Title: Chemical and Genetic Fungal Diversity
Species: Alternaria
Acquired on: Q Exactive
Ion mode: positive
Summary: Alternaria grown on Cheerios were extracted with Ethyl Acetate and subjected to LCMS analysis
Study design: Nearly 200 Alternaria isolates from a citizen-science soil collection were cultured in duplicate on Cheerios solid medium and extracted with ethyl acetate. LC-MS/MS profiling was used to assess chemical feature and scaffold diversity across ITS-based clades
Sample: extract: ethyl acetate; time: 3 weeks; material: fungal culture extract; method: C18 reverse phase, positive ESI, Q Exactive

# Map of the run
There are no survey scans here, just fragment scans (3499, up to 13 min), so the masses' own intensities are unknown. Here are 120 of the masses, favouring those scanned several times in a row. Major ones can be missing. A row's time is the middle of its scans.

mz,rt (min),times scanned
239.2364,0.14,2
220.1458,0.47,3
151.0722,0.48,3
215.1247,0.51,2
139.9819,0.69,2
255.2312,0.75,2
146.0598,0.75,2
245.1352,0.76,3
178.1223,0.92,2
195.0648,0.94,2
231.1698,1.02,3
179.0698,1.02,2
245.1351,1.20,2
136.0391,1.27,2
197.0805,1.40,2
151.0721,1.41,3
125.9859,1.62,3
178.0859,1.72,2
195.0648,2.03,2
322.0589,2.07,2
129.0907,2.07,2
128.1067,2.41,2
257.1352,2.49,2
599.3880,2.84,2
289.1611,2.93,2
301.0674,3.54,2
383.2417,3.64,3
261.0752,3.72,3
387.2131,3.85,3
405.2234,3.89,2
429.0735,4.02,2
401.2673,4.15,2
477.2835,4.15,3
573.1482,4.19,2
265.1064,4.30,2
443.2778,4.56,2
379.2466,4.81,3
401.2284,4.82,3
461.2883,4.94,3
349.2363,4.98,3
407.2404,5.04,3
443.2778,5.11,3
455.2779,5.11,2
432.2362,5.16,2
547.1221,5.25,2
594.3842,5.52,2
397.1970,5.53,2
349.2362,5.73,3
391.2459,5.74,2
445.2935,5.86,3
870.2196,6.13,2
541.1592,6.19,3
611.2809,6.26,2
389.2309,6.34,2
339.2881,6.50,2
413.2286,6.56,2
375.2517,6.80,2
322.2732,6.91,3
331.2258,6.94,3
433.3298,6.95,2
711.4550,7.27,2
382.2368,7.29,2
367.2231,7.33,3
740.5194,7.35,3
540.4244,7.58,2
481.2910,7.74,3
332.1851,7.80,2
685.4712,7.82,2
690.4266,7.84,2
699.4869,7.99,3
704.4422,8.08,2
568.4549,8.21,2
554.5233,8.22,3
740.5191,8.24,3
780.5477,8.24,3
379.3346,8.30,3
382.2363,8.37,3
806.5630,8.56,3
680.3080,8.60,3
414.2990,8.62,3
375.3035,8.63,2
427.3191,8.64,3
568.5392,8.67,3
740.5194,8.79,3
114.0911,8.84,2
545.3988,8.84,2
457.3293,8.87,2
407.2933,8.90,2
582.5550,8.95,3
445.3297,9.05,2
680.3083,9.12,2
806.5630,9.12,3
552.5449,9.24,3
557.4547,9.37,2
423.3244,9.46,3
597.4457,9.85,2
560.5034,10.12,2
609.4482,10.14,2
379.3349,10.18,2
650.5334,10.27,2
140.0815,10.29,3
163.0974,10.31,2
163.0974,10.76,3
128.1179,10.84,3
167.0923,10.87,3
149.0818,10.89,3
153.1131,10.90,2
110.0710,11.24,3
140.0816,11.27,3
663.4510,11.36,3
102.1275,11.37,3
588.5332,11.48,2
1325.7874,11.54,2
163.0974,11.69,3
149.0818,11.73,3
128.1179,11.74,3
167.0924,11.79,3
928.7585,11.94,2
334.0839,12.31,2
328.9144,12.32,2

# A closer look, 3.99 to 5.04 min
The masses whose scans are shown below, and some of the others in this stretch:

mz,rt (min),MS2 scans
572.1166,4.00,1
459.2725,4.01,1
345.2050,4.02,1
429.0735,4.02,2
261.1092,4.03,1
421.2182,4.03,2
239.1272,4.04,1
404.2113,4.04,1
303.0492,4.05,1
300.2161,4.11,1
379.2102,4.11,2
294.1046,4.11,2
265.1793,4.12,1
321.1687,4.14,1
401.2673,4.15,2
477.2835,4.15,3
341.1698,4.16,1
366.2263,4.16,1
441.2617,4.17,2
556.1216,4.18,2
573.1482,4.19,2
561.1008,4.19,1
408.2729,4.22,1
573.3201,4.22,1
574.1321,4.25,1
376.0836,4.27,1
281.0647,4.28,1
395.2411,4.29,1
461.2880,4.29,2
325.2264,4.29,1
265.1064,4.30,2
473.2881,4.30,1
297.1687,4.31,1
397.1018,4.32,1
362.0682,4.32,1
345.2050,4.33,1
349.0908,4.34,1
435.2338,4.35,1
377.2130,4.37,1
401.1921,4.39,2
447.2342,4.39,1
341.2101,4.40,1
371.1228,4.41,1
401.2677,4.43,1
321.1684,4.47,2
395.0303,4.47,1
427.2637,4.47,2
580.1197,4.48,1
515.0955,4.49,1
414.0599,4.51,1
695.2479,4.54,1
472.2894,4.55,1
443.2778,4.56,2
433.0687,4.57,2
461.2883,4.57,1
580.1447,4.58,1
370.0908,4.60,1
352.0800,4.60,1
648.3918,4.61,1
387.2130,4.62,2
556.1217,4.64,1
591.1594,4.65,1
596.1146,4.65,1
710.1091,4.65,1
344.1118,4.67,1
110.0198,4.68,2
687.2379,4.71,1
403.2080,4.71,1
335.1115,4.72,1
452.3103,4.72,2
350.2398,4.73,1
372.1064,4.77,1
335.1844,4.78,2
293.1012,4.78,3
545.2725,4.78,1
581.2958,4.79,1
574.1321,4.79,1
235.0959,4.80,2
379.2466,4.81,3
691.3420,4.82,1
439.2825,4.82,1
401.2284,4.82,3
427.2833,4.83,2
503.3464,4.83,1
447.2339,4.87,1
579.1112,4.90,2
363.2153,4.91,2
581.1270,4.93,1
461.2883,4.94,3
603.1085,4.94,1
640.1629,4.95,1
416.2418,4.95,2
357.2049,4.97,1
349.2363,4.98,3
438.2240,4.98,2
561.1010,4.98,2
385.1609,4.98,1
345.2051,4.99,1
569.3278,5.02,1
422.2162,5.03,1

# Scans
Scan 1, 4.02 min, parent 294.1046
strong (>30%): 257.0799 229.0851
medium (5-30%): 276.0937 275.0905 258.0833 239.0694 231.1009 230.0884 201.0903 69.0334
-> [M+H]+ of C15H16O6; best candidate, uncertain: Altenuene, COc1cc(O)c2c(c1)C1=CC(O)C(O)CC1(C)OC2=O. The selected precursor is its M+1 isotope peak.

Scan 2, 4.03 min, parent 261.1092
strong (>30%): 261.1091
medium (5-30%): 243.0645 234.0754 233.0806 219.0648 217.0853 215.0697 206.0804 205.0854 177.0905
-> Ion formula C13H18NaO4+; adduct and structure open. This ion alone may not settle the call.

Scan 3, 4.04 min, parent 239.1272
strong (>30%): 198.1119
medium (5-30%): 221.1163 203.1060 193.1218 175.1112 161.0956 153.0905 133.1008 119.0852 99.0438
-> Ion C13H19O4+, likely [M+H]+ of C13H18O4; structure open.
Annotated peaks:
99.0438 C5H7O2+
119.0852 C9H11+
133.1008 C10H13+
153.0905 C9H13O2+ (loss of C4H6O2)
161.0956 C11H13O+ (loss of C2H6O3)
175.1112 C12H15O+ (loss of CH2O2 + H2O)
193.1218 C12H17O2+ (loss of CH2O2)
203.1060 C13H15O2+ (loss of 2 H2O)
221.1163 C13H17O3+ (loss of H2O)

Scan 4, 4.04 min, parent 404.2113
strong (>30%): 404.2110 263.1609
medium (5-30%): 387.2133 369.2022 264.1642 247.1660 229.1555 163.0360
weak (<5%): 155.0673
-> Ion C21H32NaO6+, likely [M+Na]+ of C21H32O6; structure open. The selected precursor is its M+1 isotope peak.

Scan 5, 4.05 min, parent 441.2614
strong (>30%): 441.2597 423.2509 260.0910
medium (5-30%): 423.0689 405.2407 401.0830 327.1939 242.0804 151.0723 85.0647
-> Losses from the precursor: H2O to 423.2509, 2 H2O to 405.2407. By mass alone: 85.0647 C5H9O+. Tentative formulas, best first: C22H38ClN4O3+ 0.10.

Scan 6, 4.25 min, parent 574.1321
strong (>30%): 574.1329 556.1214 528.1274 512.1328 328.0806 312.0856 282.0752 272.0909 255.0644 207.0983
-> Ion C30H24NO11+, likely [M+H]+ of C30H23NO11; structure open.
Annotated peaks:
255.0644 C15H11O4+
272.0909 C15H14NO4+
282.0752 C16H12NO4+
312.0856 C17H14NO5+
328.0806 C17H14NO6+
512.1328 C29H22NO8+ (loss of CH2O3)
528.1274 C29H22NO9+ (loss of CH2O2)
556.1214 C30H22NO10+ (loss of H2O)
574.1329 precursor

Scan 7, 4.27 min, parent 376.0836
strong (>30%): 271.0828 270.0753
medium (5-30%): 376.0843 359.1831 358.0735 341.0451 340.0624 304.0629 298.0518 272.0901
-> Ion C18H18NO6S+, likely [M+H]+ of C18H17NO6S; structure open.
Annotated peaks:
270.0753 C15H12NO4+
271.0828 C15H13NO4+•
272.0901 C15H14NO4+
298.0518 C16H12NO3S+ (loss of C2H6O3)
304.0629 C15H14NO4S+ (loss of C3H4O2)
340.0624 C18H14NO4S+ (loss of 2 H2O)
358.0735 C18H16NO5S+ (loss of H2O)
376.0843 precursor

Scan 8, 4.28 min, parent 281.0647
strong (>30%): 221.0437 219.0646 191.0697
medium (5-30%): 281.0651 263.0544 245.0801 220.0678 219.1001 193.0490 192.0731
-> Ion C13H13O7+, likely [M+H]+ of C13H12O7; structure open.
Annotated peaks:
191.0697 C11H11O3+ (loss of C2H2O4)
193.0490 C10H9O4+ (loss of C3H4O3)
219.0646 C12H11O4+ (loss of CH2O3)
221.0437 C11H9O5+ (loss of C2H4O2)
263.0544 C13H11O6+ (loss of H2O)
281.0651 precursor

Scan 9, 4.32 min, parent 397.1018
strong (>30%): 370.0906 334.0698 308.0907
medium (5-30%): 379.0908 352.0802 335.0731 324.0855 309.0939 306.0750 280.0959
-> Ion C20H17N2O7+, likely [M+H]+ of C20H16N2O7; structure open.
Annotated peaks:
280.0959 C17H14NO3+
306.0750 C18H12NO4+ (loss of C2H5NO3)
308.0907 C18H14NO4+ (loss of C2H3NO3)
324.0855 C18H14NO5+ (loss of C2H3NO2)
334.0698 C19H12NO5+ (loss of CH5NO2)
352.0802 C19H14NO6+ (loss of CH3NO)
370.0906 C19H16NO7+ (loss of HCN)
379.0908 C20H15N2O6+ (loss of H2O)

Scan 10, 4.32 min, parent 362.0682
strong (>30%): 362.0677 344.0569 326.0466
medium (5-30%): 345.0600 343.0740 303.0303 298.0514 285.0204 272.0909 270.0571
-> Ion C17H16NO6S+, likely [M+H]+ of C17H15NO6S; structure open.
Annotated peaks:
270.0571 C15H12NO2S+ (loss of C2H4O4)
272.0909 C15H14NO4+ (loss of C2H2O2S)
285.0204 C15H9O4S+ (loss of C2H7NO2)
298.0514 C16H12NO3S+ (loss of CH2O2 + H2O)
303.0303 C15H11O5S+ (loss of C2H5NO)
326.0466 C17H12NO4S+ (loss of 2 H2O)
344.0569 C17H14NO5S+ (loss of H2O)
362.0677 precursor

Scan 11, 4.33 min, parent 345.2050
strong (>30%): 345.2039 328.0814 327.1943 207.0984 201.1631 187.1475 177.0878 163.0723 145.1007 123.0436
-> Ion formula C21H29O4+; adduct and structure open.
Annotated peaks:
123.0436 C7H7O2+
145.1007 C11H13+
187.1475 C14H19+
201.1631 C15H21+
327.1943 C21H27O3+ (loss of H2O)
345.2039 precursor

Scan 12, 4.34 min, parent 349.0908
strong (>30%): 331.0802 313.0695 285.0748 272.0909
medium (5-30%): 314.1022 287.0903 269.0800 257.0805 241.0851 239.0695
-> Ion C17H17O8+, likely [M+H]+ of C17H16O8; structure open.
Annotated peaks:
239.0695 C15H11O3+
241.0851 C15H13O3+
257.0805 C15H13O4+ (loss of C2H4O4)
269.0800 C16H13O4+ (loss of CH4O4)
285.0748 C16H13O5+ (loss of CH2O2 + H2O)
287.0903 C16H15O5+ (loss of CH2O3)
313.0695 C17H13O6+ (loss of 2 H2O)
331.0802 C17H15O7+ (loss of H2O)

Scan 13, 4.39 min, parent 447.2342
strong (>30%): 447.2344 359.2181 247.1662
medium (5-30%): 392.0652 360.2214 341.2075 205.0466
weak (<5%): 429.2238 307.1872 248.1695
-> Ion C23H36NaO7+, likely [M+Na]+ of C23H36O7; structure open.
Annotated peaks:
205.0466 C9H10NaO4+
247.1662 C14H24NaO2+
307.1872 C16H28NaO4+
341.2075 C20H30NaO3+
359.2181 C20H32NaO4+ (loss of C3H4O3)
429.2238 C23H34NaO6+ (loss of H2O)
447.2344 precursor

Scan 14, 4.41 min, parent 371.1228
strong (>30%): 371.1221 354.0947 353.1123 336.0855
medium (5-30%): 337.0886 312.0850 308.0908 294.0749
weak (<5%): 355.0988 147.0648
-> Ion formula C19H19N2O6+; adduct and structure open.
Annotated peaks:
147.0648 C6H11O4+
294.0749 C17H12NO4+ (loss of C2H7NO2)
308.0908 C18H14NO4+ (loss of CH5NO2)
312.0850 C17H14NO5+ (loss of C2H5NO)
336.0855 C19H14NO5+ (loss of H2O + NH3)
353.1123 C19H17N2O5+ (loss of H2O)
371.1221 precursor

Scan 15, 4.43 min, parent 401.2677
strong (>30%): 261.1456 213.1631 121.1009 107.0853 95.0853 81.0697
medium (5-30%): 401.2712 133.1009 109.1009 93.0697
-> Ion formula C25H37O4+; adduct and structure open.
Annotated peaks:
81.0697 C6H9+
93.0697 C7H9+
95.0853 C7H11+
107.0853 C8H11+
109.1009 C8H13+
133.1009 C10H13+
213.1631 C16H21+
401.2712 precursor

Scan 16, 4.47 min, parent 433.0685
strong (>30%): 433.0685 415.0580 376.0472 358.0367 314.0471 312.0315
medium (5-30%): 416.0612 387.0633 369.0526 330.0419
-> Likely iron adduct ion: FeC18H21N2O7+.

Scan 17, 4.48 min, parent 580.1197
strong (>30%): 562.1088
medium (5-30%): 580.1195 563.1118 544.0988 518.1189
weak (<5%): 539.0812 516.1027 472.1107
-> Ion C30H23NNaO10+, likely [M+Na]+ of C30H23NO10; structure open.
Annotated peaks:
518.1189 C29H21NNaO7+ (loss of CH2O3)
562.1088 C30H21NNaO9+ (loss of H2O)
580.1195 precursor

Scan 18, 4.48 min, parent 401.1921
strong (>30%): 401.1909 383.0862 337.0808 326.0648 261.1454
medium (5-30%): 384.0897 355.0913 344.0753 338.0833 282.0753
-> Ion formula C21H30NaO6+; adduct and structure open. This scan alone may not settle the call. Some main peaks are unassigned, so the spectrum may be mixed.

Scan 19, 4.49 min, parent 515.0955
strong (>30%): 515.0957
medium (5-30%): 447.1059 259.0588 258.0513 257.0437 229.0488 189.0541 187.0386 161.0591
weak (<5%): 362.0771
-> Ion formula C28H19O10+; adduct and structure open.
Annotated peaks:
161.0591 C10H9O2+
187.0386 C11H7O3+
189.0541 C11H9O3+
229.0488 C13H9O4+
257.0437 C14H9O5+
258.0513 C14H10O5+•
259.0588 C14H11O5+
362.0771 C21H14O6+•
515.0957 precursor

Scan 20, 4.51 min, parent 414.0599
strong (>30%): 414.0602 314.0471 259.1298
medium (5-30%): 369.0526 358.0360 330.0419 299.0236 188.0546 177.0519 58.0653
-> Best ion formula, uncertain: C18H17NNaO7S+. This ion alone may not settle the call.
Annotated peaks:
58.0653 C3H8N+
177.0519 C8H10NaO3+
188.0546 C7H10NO5+
299.0236 C15H9NO4S+•
314.0471 C16H12NO4S+
330.0419 C16H12NO5S+ (loss of C2H5NaO2)
358.0360 C17H12NO6S+
414.0602 precursor

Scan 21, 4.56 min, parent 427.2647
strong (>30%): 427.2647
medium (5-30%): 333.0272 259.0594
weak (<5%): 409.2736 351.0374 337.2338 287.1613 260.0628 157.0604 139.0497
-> By mass alone: 157.0604 C6H9N2O3+, 139.0497 C6H7N2O2+.

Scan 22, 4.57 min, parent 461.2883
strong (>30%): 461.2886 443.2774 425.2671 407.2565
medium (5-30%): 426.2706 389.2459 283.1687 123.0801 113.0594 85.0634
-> Ion C27H41O6+, likely [M+H]+ of C27H40O6; structure open. Class: Steroids and steroid derivatives.
Annotated peaks:
113.0594 C6H9O2+
123.0801 C8H11O+
283.1687 C19H23O2+
389.2459 C27H33O2+
407.2565 C27H35O3+ (loss of 3 H2O)
425.2671 C27H37O4+ (loss of 2 H2O)
443.2774 C27H39O5+ (loss of H2O)
461.2886 precursor

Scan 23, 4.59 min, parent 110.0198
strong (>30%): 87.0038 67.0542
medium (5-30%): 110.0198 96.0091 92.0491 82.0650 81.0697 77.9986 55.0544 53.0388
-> No annotation.

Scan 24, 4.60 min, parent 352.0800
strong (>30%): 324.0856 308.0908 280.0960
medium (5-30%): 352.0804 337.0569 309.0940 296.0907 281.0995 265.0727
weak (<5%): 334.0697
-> Ion C19H14NO6+, likely [M+H]+ of C19H13NO6; structure open.
Annotated peaks:
280.0960 C17H14NO3+ (loss of C2O3)
296.0907 C17H14NO4+ (loss of C2O2)
308.0908 C18H14NO4+ (loss of CO2)
324.0856 C18H14NO5+ (loss of CO)
334.0697 C19H12NO5+ (loss of H2O)
352.0804 precursor

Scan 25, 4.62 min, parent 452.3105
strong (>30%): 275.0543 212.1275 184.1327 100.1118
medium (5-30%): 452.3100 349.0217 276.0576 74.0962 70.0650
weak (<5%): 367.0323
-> Ion C24H42N3O5+, likely [M+H]+ of C24H41N3O5; structure open. Class: Peptidomimetics.
Annotated peaks:
70.0650 C4H8N+
74.0962 C4H12N+
100.1118 C6H14N+
184.1327 C10H18NO2+
212.1275 C11H18NO3+
452.3100 precursor

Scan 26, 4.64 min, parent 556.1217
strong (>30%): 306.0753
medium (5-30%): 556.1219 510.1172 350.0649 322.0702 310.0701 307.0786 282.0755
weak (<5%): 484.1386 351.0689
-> Best ion formula, uncertain: C30H22NO10+. This ion alone may not settle the call.
Annotated peaks:
282.0755 C16H12NO4+
306.0753 C18H12NO4+
310.0701 C17H12NO5+
322.0702 C18H12NO5+
350.0649 C19H12NO6+
510.1172 C29H20NO8+ (loss of CH2O2)
556.1219 precursor

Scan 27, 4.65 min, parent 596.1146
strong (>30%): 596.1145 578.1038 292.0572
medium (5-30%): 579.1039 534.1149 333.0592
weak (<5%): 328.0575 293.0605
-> Ion C30H23NNaO11+, likely [M+Na]+ of C30H23NO11; structure open.
Annotated peaks:
292.0572 C15H11NNaO4+
328.0575 C18H11NNaO4+
333.0592 C16H13O8+
534.1149 C29H21NNaO8+ (loss of CH2O3)
578.1038 C30H21NNaO10+ (loss of H2O)
596.1145 precursor

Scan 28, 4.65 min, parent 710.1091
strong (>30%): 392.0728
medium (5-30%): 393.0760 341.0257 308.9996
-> Tentative formulas, best first: C29H29NO18P+ 0.21; C34H25NNaO15+ 0.11.

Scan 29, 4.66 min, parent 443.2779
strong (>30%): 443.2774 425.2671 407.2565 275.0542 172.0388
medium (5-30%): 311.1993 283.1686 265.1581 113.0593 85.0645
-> Elutes with scan 22, and the two masses fit one molecule, C27H40O6, as [M+H]+ there and [M+H-H2O]+ here. So this ion is probably C27H39O5+.
Annotated peaks:
85.0645 C5H9O+
113.0593 C6H9O2+
265.1581 C19H21O+
283.1686 C19H23O2+
311.1993 C21H27O2+
407.2565 C27H35O3+ (loss of 2 H2O)
425.2671 C27H37O4+ (loss of H2O)
443.2774 precursor
Ranked candidates for C27H38O5 [M+H]+:
CC1CCC2(OC1)OC1CC3C4CC=C5CC(=O)CCC5(C)C4CC(=O)C3(C)C1(O)C2C, p=0.13
none of these, p=0.87

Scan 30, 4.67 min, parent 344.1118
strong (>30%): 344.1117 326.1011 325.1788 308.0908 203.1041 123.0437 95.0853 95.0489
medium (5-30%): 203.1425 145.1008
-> Ion C18H18NO6+, likely [M+H]+ of C18H17NO6; structure open.
Annotated peaks:
95.0489 C6H7O+
95.0853 C7H11+
123.0437 C7H7O2+
145.1008 C11H13+
308.0908 C18H14NO4+ (loss of 2 H2O)
326.1011 C18H16NO5+ (loss of H2O)
344.1117 precursor

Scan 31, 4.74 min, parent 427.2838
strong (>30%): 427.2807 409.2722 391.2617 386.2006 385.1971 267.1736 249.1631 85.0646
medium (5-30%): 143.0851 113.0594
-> Best ion formula, uncertain: C27H39O4+.
Annotated peaks:
85.0646 C5H9O+
113.0594 C6H9O2+
143.0851 C11H11+
249.1631 C19H21+
267.1736 C19H23O+
391.2617 C27H35O2+ (loss of 2 H2O)
409.2722 C27H37O3+ (loss of H2O)
427.2807 precursor

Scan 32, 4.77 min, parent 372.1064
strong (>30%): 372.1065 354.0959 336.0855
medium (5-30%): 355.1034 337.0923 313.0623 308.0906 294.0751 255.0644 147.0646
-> Ion C19H18NO7+, likely [M+H]+ of C19H17NO7; structure open.
Annotated peaks:
147.0646 C6H11O4+
255.0644 C15H11O4+
294.0751 C17H12NO4+ (loss of C2H6O3)
308.0906 C18H14NO4+ (loss of CH2O2 + H2O)
336.0855 C19H14NO5+ (loss of 2 H2O)
337.0923 C19H15NO5+•
354.0959 C19H16NO6+ (loss of H2O)
372.1065 precursor

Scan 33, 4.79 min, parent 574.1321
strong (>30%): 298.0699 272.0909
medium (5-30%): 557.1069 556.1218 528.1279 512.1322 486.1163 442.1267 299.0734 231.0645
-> Ion C30H24NO11+, likely [M+H]+ of C30H23NO11; structure open.
Annotated peaks:
231.0645 C13H11O4+
272.0909 C15H14NO4+
298.0699 C16H12NO5+
442.1267 C26H20NO6+
486.1163 C27H20NO8+ (loss of C3H4O3)
512.1322 C29H22NO8+ (loss of CH2O3)
528.1279 C29H22NO9+ (loss of CH2O2)
556.1218 C30H22NO10+ (loss of H2O)
557.1069 C30H21O11+ (loss of NH3)

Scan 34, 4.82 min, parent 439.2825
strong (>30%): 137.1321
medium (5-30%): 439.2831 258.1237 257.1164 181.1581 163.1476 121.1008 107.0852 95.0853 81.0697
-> Ion formula C28H39O4+; adduct and structure open.
Annotated peaks:
81.0697 C6H9+
95.0853 C7H11+
107.0852 C8H11+
137.1321 C10H17+
163.1476 C12H19+
181.1581 C12H21O+
257.1164 C16H17O3+
258.1237 C16H18O3+•
439.2831 precursor

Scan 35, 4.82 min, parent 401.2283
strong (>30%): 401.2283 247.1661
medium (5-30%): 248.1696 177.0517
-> Ion C22H34NaO5+, likely [M+Na]+ of C22H34O5; structure open. Class: Prenol lipids.
Annotated peaks:
177.0517 C8H10NaO3+
247.1661 C14H24NaO2+
401.2283 precursor
Ranked candidates for C22H34O5 [M+Na]+:
Tricycloalternarene 7b, COC1CCC2=C(CC3C(C(C)CCC(O)C(C)(C)O)=CCC3(C)O2)C1=O, p=0.09
Tricycloalternarene 7a, COC1CCC(=O)C2=C1OC1(C)CC=C(C(C)CCC(O)C(C)(C)O)C1C2, p=0.07
none of these, p=0.84

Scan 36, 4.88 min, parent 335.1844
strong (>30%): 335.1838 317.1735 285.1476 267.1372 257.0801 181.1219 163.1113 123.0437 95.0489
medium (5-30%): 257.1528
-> Ion C19H27O5+, likely [M+H]+ of C19H26O5; structure open.
Annotated peaks:
95.0489 C6H7O+
123.0437 C7H7O2+
163.1113 C11H15O+
181.1219 C11H17O2+
257.1528 C17H21O2+ (loss of C2H6O3)
267.1372 C18H19O2+
285.1476 C18H21O3+
317.1735 C19H25O4+ (loss of H2O)
335.1838 precursor

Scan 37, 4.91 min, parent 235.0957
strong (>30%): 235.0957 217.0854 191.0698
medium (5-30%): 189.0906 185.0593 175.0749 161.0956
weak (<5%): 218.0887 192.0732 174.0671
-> Ion C13H15O4+, likely [M+H]+ of C13H14O4; structure open.
Annotated peaks:
161.0956 C11H13O+ (loss of C2H2O3)
175.0749 C11H11O2+ (loss of C2H4O2)
185.0593 C12H9O2+
189.0906 C12H13O2+ (loss of CH2O2)
191.0698 C11H11O3+ (loss of C2H4O)
217.0854 C13H13O3+ (loss of H2O)
235.0957 precursor

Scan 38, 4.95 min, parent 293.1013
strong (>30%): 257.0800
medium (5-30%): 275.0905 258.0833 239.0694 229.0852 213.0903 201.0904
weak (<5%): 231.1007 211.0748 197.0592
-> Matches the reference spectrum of Altenuene. Formula C15H16O6, ion [M+H]+, structure C12(C)CC(O)C(O)C=C1c1cc(OC)cc(O)c1C(=O)O2. Isomers are not excluded.
Annotated peaks:
197.0592 C13H9O2+
201.0904 C13H13O2+ (loss of C2H4O4)
211.0748 C14H11O2+
213.0903 C14H13O2+ (loss of CH4O4)
229.0852 C14H13O3+ (loss of CH2O2 + H2O)
231.1007 C14H15O3+ (loss of CH2O3)
239.0694 C15H11O3+ (loss of 3 H2O)
257.0800 C15H13O4+ (loss of 2 H2O)
275.0905 C15H15O5+ (loss of H2O)

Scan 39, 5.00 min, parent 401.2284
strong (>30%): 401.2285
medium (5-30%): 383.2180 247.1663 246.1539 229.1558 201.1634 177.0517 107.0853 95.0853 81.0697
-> Best ion formula, uncertain: C22H34NaO5+.
Annotated peaks:
81.0697 C6H9+
95.0853 C7H11+
107.0853 C8H11+
177.0517 C8H10NaO3+
201.1634 C15H21+
229.1558 C14H22NaO+
247.1663 C14H24NaO2+
383.2180 C22H32NaO4+ (loss of H2O)
401.2285 precursor

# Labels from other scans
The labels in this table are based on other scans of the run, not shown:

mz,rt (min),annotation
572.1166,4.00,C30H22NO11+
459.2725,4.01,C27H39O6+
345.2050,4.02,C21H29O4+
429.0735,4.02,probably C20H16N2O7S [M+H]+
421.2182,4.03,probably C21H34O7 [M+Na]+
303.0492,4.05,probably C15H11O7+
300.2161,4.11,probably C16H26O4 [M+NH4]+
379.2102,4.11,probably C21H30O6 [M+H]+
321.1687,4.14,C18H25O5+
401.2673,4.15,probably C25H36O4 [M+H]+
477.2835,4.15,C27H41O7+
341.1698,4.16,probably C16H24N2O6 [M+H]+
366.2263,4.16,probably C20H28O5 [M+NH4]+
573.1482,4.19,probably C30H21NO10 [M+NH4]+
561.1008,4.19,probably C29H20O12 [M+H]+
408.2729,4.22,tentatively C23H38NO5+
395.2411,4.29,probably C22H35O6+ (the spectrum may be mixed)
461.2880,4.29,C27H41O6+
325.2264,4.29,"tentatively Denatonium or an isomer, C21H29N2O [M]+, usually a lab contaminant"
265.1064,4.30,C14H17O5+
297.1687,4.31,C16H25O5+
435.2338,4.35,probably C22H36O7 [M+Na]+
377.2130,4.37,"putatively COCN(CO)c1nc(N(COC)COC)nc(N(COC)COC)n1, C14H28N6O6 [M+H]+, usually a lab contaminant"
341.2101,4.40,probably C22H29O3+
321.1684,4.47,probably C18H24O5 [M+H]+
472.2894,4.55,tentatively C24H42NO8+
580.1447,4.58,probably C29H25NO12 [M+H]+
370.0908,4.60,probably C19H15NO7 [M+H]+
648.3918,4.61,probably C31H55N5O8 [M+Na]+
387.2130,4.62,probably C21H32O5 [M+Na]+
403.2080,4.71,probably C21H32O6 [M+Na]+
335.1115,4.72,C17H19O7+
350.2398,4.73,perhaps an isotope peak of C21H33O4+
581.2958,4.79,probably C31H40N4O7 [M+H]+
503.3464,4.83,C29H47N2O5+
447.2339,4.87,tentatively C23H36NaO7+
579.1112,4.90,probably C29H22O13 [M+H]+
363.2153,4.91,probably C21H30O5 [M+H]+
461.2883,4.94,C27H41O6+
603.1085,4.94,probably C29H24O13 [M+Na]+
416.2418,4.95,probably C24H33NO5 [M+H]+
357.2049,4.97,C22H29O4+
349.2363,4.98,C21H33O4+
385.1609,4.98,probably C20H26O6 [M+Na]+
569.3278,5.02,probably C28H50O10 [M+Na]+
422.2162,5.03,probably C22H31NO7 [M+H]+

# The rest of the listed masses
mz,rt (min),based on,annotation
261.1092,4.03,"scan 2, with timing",probably [M+Na]+ of the molecule that gives 239.1272 (C13H18O4)
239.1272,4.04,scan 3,probably C13H18O4 [M+H]+
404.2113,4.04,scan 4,perhaps an isotope peak of C21H32NaO6+
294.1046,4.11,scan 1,perhaps an isotope peak of C15H17O6+
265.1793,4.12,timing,probably [M+H-H2O]+ of the molecule that gives 300.2161 (C16H26O4)
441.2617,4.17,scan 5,unknown
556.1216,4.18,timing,probably [M+H-H2O]+ of the molecule that gives 574.1321 (C30H23NO11)
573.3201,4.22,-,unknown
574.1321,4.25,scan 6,probably C30H23NO11 [M+H]+
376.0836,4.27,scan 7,probably C18H17NO6S [M+H]+
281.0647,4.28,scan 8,probably C13H12O7 [M+H]+
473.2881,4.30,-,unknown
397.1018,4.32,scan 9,probably C20H16N2O7 [M+H]+
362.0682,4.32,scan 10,probably C17H15NO6S [M+H]+
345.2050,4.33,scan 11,C21H29O4+
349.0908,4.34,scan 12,probably C17H16O8 [M+H]+
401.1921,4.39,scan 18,probably C21H30NaO6+ (the spectrum may be mixed)
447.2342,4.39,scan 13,probably C23H36O7 [M+Na]+
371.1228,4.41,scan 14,C19H19N2O6+
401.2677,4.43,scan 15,C25H37O4+
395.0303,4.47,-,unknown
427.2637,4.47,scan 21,unknown
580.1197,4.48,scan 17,probably C30H23NO10 [M+Na]+
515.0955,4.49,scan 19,C28H19O10+
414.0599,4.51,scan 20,tentatively C18H17NNaO7S+
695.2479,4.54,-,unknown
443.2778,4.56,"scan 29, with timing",probably [M+H-H2O]+ of the molecule that gives 461.2883 (C27H40O6)
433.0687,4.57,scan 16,probably an iron adduct ion
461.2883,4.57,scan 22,probably C27H40O6 [M+H]+
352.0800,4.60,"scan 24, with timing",probably [M+H-H2O]+ of the molecule that gives 370.0908 (C19H15NO7)
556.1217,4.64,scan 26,tentatively C30H22NO10+
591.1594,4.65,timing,probably [M+NH4]+ of the molecule that gives 596.1146 (C30H23NO11)
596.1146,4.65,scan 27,probably C30H23NO11 [M+Na]+
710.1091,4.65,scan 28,unknown
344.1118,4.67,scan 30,probably C18H17NO6 [M+H]+
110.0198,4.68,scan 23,unknown
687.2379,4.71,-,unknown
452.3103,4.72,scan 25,probably C24H41N3O5 [M+H]+
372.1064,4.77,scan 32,probably C19H17NO7 [M+H]+
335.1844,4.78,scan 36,probably C19H26O5 [M+H]+
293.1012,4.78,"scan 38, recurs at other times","putatively Altenuene, C15H16O6 [M+H]+ (perhaps background, or a peak's tail)"
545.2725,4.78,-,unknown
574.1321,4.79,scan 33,probably C30H23NO11 [M+H]+
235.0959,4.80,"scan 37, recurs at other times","probably C13H14O4 [M+H]+ (perhaps background, or a peak's tail)"
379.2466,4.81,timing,probably [M+H]+ of the molecule that gives 401.2284 (C22H34O5)
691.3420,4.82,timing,probably [2M+Na]+ of the molecule that gives 335.1844 (C19H26O5)
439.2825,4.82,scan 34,C28H39O4+
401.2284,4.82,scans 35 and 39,probably C22H34O5 [M+Na]+
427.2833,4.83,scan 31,tentatively C27H39O4+
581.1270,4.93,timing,probably [M+H]+ of the molecule that gives 603.1085 (C29H24O13)
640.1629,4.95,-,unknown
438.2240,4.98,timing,probably [M+Na]+ of the molecule that gives 416.2418 (C24H33NO5)
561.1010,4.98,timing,probably [M+H-H2O]+ of the molecule that gives 579.1112 (C29H22O13)
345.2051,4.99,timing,probably [M+H-H2O]+ of the molecule that gives 363.2153 (C21H30O5)

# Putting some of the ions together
- At 4.04 min, 2 masses probably come from one molecule, C13H18O4: 239.1272 [M+H]+ and 261.1092 [M+Na]+.
- At 4.11 min, 2 masses probably come from one molecule, C16H26O4: 300.2161 [M+NH4]+ and 265.1793 [M+H-H2O]+.
- At 4.25 min, 2 masses probably come from one molecule, C30H23NO11: 574.1321 [M+H]+ and 556.1216 [M+H-H2O]+.
- At 4.57 min, 2 masses probably come from one molecule, C27H40O6: 461.2883 [M+H]+ and 443.2778 [M+H-H2O]+.
- At 4.60 min, 2 masses probably come from one molecule, C19H15NO7: 370.0908 [M+H]+ and 352.0800 [M+H-H2O]+.
- At 4.65 min, 2 masses probably come from one molecule, C30H23NO11: 596.1146 [M+Na]+ and 591.1594 [M+NH4]+.
- At 4.78 min, 2 masses probably come from one molecule, C19H26O5: 335.1844 [M+H]+ and 691.3420 [2M+Na]+.
- At 4.82 min, 2 masses probably come from one molecule, C22H34O5: 401.2284 [M+Na]+ and 379.2466 [M+H]+.
- At 4.90 min, 2 masses probably come from one molecule, C29H22O13: 579.1112 [M+H]+ and 561.1010 [M+H-H2O]+.
- At 4.91 min, 2 masses probably come from one molecule, C21H30O5: 363.2153 [M+H]+ and 345.2051 [M+H-H2O]+.
- At 4.94 min, 2 masses probably come from one molecule, C29H24O13: 603.1085 [M+Na]+ and 581.1270 [M+H]+.
- At 4.95 min, 2 masses probably come from one molecule, C24H33NO5: 416.2418 [M+H]+ and 438.2240 [M+Na]+.